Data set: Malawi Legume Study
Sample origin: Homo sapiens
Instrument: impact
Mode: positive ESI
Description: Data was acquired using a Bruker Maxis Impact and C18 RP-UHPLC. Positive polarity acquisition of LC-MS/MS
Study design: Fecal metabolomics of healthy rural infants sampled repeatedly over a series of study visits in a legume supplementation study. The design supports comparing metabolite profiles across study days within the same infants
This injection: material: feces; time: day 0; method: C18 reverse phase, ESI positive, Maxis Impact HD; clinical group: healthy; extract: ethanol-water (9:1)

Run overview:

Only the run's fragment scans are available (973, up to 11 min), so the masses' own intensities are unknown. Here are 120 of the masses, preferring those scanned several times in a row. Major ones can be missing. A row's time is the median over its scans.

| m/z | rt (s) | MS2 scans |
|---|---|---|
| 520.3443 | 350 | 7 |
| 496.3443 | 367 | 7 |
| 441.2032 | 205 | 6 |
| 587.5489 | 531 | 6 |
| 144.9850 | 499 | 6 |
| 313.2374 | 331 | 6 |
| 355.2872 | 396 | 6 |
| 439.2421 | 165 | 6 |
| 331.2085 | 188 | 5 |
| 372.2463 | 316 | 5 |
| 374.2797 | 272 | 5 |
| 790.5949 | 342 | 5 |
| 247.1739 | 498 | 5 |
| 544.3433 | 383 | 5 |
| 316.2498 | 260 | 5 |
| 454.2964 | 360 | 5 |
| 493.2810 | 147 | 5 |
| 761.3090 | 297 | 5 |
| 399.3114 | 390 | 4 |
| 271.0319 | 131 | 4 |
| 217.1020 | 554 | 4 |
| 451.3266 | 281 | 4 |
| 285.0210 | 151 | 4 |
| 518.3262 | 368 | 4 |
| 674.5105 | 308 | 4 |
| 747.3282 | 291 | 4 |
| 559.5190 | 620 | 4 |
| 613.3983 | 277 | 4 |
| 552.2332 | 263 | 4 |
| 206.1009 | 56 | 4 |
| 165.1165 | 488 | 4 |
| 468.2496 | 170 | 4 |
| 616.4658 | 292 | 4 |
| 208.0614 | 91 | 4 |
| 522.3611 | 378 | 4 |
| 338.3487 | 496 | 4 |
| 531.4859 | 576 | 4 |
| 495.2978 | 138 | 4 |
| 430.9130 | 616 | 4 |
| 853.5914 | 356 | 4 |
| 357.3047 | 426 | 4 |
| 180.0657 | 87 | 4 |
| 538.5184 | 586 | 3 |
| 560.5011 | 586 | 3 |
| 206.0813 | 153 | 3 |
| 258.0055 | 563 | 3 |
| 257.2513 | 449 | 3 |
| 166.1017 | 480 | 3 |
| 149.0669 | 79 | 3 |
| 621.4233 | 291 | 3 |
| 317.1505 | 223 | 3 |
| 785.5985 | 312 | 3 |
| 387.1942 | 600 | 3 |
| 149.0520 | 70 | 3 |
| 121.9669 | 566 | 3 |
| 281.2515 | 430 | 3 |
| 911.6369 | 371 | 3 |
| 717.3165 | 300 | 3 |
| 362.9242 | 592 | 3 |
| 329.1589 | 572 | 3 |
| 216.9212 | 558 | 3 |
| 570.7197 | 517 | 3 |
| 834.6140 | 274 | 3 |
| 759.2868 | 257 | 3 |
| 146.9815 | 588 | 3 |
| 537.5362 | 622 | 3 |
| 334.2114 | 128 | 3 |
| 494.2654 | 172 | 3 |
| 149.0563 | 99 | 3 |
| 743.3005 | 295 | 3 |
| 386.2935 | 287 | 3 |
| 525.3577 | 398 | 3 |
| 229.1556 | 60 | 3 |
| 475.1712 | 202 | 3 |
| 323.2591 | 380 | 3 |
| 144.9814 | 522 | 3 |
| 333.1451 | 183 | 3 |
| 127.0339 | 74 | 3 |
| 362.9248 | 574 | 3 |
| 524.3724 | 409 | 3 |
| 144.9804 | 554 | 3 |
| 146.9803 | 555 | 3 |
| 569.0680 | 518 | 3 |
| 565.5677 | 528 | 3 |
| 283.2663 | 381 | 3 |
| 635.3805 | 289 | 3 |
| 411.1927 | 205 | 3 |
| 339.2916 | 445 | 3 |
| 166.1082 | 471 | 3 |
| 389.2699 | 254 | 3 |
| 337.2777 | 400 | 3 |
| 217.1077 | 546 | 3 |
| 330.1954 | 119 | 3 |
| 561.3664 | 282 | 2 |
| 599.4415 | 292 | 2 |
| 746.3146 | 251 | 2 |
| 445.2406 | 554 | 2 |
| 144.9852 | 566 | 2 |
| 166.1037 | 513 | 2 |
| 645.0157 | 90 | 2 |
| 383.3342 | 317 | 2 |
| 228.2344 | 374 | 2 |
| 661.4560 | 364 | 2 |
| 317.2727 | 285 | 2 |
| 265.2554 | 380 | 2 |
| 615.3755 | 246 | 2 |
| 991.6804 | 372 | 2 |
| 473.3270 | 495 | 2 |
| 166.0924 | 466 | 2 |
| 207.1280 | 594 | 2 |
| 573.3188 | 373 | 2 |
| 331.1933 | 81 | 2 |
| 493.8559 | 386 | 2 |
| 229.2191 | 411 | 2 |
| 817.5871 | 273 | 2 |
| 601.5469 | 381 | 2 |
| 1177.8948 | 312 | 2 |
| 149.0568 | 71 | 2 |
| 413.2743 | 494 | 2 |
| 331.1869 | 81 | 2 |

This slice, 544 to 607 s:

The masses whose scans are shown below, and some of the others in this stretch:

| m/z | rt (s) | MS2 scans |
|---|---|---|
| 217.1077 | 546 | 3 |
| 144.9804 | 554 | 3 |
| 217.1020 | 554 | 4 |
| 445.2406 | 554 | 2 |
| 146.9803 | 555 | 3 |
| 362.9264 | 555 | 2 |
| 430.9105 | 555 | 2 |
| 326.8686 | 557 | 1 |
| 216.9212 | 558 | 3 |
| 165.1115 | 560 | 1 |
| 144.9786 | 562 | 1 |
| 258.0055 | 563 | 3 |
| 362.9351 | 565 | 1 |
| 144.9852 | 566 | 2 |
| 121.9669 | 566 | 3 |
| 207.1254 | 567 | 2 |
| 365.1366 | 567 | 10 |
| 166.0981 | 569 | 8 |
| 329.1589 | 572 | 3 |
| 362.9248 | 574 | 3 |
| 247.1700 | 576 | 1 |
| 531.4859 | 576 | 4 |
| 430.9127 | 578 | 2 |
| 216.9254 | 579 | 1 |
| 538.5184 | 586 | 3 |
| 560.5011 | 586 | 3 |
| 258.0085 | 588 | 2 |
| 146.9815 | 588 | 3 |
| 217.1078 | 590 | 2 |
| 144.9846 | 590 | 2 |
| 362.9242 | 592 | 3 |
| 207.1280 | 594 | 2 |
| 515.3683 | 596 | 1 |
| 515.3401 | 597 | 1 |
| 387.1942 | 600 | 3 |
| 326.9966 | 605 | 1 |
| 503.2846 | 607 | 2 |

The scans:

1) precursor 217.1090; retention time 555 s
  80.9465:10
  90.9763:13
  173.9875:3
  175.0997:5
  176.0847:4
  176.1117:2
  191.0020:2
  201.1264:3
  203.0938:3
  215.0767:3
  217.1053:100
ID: Likely inorganic or metal-containing ion. This scan alone may not settle the call. (p = 0.61)

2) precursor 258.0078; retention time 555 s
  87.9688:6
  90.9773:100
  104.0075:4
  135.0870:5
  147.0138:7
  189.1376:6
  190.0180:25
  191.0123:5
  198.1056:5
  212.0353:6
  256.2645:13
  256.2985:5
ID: Likely inorganic or metal-containing ion. This scan alone may not settle the call. (p = 0.67)

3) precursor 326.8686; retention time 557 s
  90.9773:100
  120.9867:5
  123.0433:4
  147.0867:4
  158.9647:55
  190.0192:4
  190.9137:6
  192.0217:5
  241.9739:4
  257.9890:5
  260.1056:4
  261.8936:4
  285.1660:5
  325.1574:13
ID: Likely inorganic or metal-containing ion. (p = 0.80)

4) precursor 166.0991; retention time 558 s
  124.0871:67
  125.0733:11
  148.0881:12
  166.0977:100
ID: C8H12N3O+; most likely C8H11N3O as [M+H]+. No structure assigned. (p = 0.80).
Peaks:
- 166.0977 C8H12N3O+ precursor
- 148.0881 C8H10N3+ (loss of H2O)
- 124.0871 C6H10N3+ (loss of C2H2O)
Structure candidates for C8H11N3O [M+H]+, most likely first:
- CC(=O)Nc1ccc(C)c(N)n1 (in silico) (8%)
- N-(2,4-diaminophenyl)acetamide, CC(=O)Nc1ccc(N)cc1N (8%)
- CC(=O)Nc1nc(N)ccc1C (in silico) (4%)
- CC(=O)Nc1cc(C)cc(N)n1 (in silico) (4%)
- not listed (76%)

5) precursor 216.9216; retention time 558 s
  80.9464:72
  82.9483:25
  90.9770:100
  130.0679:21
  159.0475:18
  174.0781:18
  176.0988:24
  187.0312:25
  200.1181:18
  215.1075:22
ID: Reads as salt cluster ion (C2O2ClF3Na3+). This scan alone may not settle the call. (p = 0.92)

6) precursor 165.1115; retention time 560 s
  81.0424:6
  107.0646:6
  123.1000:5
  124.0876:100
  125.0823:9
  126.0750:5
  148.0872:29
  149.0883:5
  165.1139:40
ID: Best ion formula, uncertain: C6H14N4Na+. This spectrum alone may not be enough to confirm it. (p = 0.65).
Peaks:
- 124.0876 C6H10N3+
- 81.0424 C2H6N2Na+ (loss of C4H8N2)

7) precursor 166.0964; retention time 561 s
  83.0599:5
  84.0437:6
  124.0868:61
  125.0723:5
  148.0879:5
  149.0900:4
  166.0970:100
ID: C8H12N3O+; most likely C8H11N3O as [M+H]+. No structure assigned. (p = 0.89).
Peaks:
- 166.0970 C8H12N3O+ precursor
- 148.0879 C8H10N3+ (loss of H2O)
- 125.0723 C6H9N2O+ (loss of C2H3N)
- 124.0868 C6H10N3+ (loss of C2H2O)
- 84.0437 C4H6NO+ (loss of C4H6N2)
- 83.0599 C4H7N2+ (loss of C4H5NO)
Structure candidates for C8H11N3O [M+H]+, most likely first:
- CC(=O)Nc1ccc(C)c(N)n1 (in silico) (8%)
- CC(=O)Nc1cc(C)cc(N)n1 (in silico) (4%)
- CC(=O)Nc1nc(N)ccc1C (in silico) (3%)
- not listed (85%)

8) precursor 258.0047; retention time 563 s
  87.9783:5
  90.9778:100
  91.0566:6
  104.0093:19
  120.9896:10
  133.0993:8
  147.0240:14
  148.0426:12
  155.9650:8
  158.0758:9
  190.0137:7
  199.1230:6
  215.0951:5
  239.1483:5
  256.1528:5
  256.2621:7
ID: Likely inorganic or metal-containing ion. (p = 0.80)

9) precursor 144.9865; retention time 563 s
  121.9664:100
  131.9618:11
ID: Likely inorganic or metal-containing ion. (p = 0.80)

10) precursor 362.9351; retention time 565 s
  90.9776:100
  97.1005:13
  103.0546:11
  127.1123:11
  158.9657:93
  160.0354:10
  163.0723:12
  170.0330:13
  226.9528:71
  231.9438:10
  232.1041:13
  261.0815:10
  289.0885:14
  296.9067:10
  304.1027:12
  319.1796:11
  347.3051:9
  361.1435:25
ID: Likely inorganic or metal-containing ion. (p = 0.80)

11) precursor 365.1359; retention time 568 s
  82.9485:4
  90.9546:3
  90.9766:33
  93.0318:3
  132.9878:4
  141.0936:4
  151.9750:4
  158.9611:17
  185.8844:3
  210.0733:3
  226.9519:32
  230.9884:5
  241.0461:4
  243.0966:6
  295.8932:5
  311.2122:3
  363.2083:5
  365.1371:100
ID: Best ion formula, uncertain: C20H22NaO5+. This scan alone may not settle the call.

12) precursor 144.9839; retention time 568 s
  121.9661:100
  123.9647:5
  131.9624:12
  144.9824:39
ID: Best ion formula, uncertain: C5H2N2NaS+. This scan alone may not settle the call. Much of the strong signal is not assigned to this ion.

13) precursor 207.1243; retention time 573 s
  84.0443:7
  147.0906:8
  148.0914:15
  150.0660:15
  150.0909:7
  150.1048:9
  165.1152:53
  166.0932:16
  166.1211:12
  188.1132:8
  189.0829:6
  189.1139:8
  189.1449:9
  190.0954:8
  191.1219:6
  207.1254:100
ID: C10H15N4O+; most likely C10H14N4O as [M+H]+. No structure assigned.

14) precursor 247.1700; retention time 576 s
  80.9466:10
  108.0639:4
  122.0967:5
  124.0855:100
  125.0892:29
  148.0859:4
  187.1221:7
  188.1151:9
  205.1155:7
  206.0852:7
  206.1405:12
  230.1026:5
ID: Best ion formula, uncertain: C16H23O2+. This scan alone may not settle the call. Much of the strong signal is not assigned to this ion.

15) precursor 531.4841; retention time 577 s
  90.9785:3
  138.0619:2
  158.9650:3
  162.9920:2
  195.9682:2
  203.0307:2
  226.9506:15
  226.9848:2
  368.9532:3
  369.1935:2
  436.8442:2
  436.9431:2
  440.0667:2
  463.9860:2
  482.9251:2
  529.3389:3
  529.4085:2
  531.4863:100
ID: Ion formula C32H64N2NaO2+; adduct and structure open. This ion alone may not settle the call.

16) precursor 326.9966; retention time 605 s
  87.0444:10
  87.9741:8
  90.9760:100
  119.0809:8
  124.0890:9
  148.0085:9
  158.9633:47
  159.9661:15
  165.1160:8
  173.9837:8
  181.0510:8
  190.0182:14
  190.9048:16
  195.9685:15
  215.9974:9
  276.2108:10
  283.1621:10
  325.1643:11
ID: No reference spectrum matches. Formula: undetermined. Small ions: 119.0809 C4H11N2O2+, 87.0444 C4H7O2+.

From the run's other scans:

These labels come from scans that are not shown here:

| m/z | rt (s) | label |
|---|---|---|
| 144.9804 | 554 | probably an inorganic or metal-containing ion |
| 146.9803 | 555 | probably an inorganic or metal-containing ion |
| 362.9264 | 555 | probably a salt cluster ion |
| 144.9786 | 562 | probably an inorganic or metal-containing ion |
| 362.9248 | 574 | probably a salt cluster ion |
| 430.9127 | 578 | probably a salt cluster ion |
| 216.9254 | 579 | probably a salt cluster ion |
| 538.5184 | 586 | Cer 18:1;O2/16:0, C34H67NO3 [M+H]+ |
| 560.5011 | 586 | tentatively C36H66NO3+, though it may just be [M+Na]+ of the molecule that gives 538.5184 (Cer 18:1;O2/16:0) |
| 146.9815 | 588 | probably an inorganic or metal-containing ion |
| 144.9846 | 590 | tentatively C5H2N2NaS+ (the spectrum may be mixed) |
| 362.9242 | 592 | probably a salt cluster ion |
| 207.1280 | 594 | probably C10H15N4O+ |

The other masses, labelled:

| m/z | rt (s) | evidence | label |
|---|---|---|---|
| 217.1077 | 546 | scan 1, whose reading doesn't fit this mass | no label |
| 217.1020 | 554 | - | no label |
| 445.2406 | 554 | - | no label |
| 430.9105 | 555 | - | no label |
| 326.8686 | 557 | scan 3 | probably an inorganic or metal-containing ion |
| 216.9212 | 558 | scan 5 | probably a salt cluster ion |
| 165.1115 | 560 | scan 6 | tentatively C6H14N4Na+ |
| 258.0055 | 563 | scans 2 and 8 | probably an inorganic or metal-containing ion |
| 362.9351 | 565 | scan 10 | probably an inorganic or metal-containing ion |
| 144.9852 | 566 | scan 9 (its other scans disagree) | probably an inorganic or metal-containing ion |
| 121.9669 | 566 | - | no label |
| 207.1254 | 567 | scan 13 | probably C10H14N4O [M+H]+ |
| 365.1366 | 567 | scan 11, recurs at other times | tentatively C20H22NaO5+ (perhaps background, or a peak's tail) |
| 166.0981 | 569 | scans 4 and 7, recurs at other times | probably C8H11N3O [M+H]+ (perhaps background, or a peak's tail) |
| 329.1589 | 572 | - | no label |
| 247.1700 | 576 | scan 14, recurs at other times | tentatively C16H23O2+ (the spectrum may be mixed) (perhaps background, or a peak's tail) |
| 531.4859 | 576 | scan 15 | probably C32H64N2NaO2+ |
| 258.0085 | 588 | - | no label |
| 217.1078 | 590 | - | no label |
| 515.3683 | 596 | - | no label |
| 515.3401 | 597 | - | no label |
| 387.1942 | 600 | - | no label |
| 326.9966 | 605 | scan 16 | no label |
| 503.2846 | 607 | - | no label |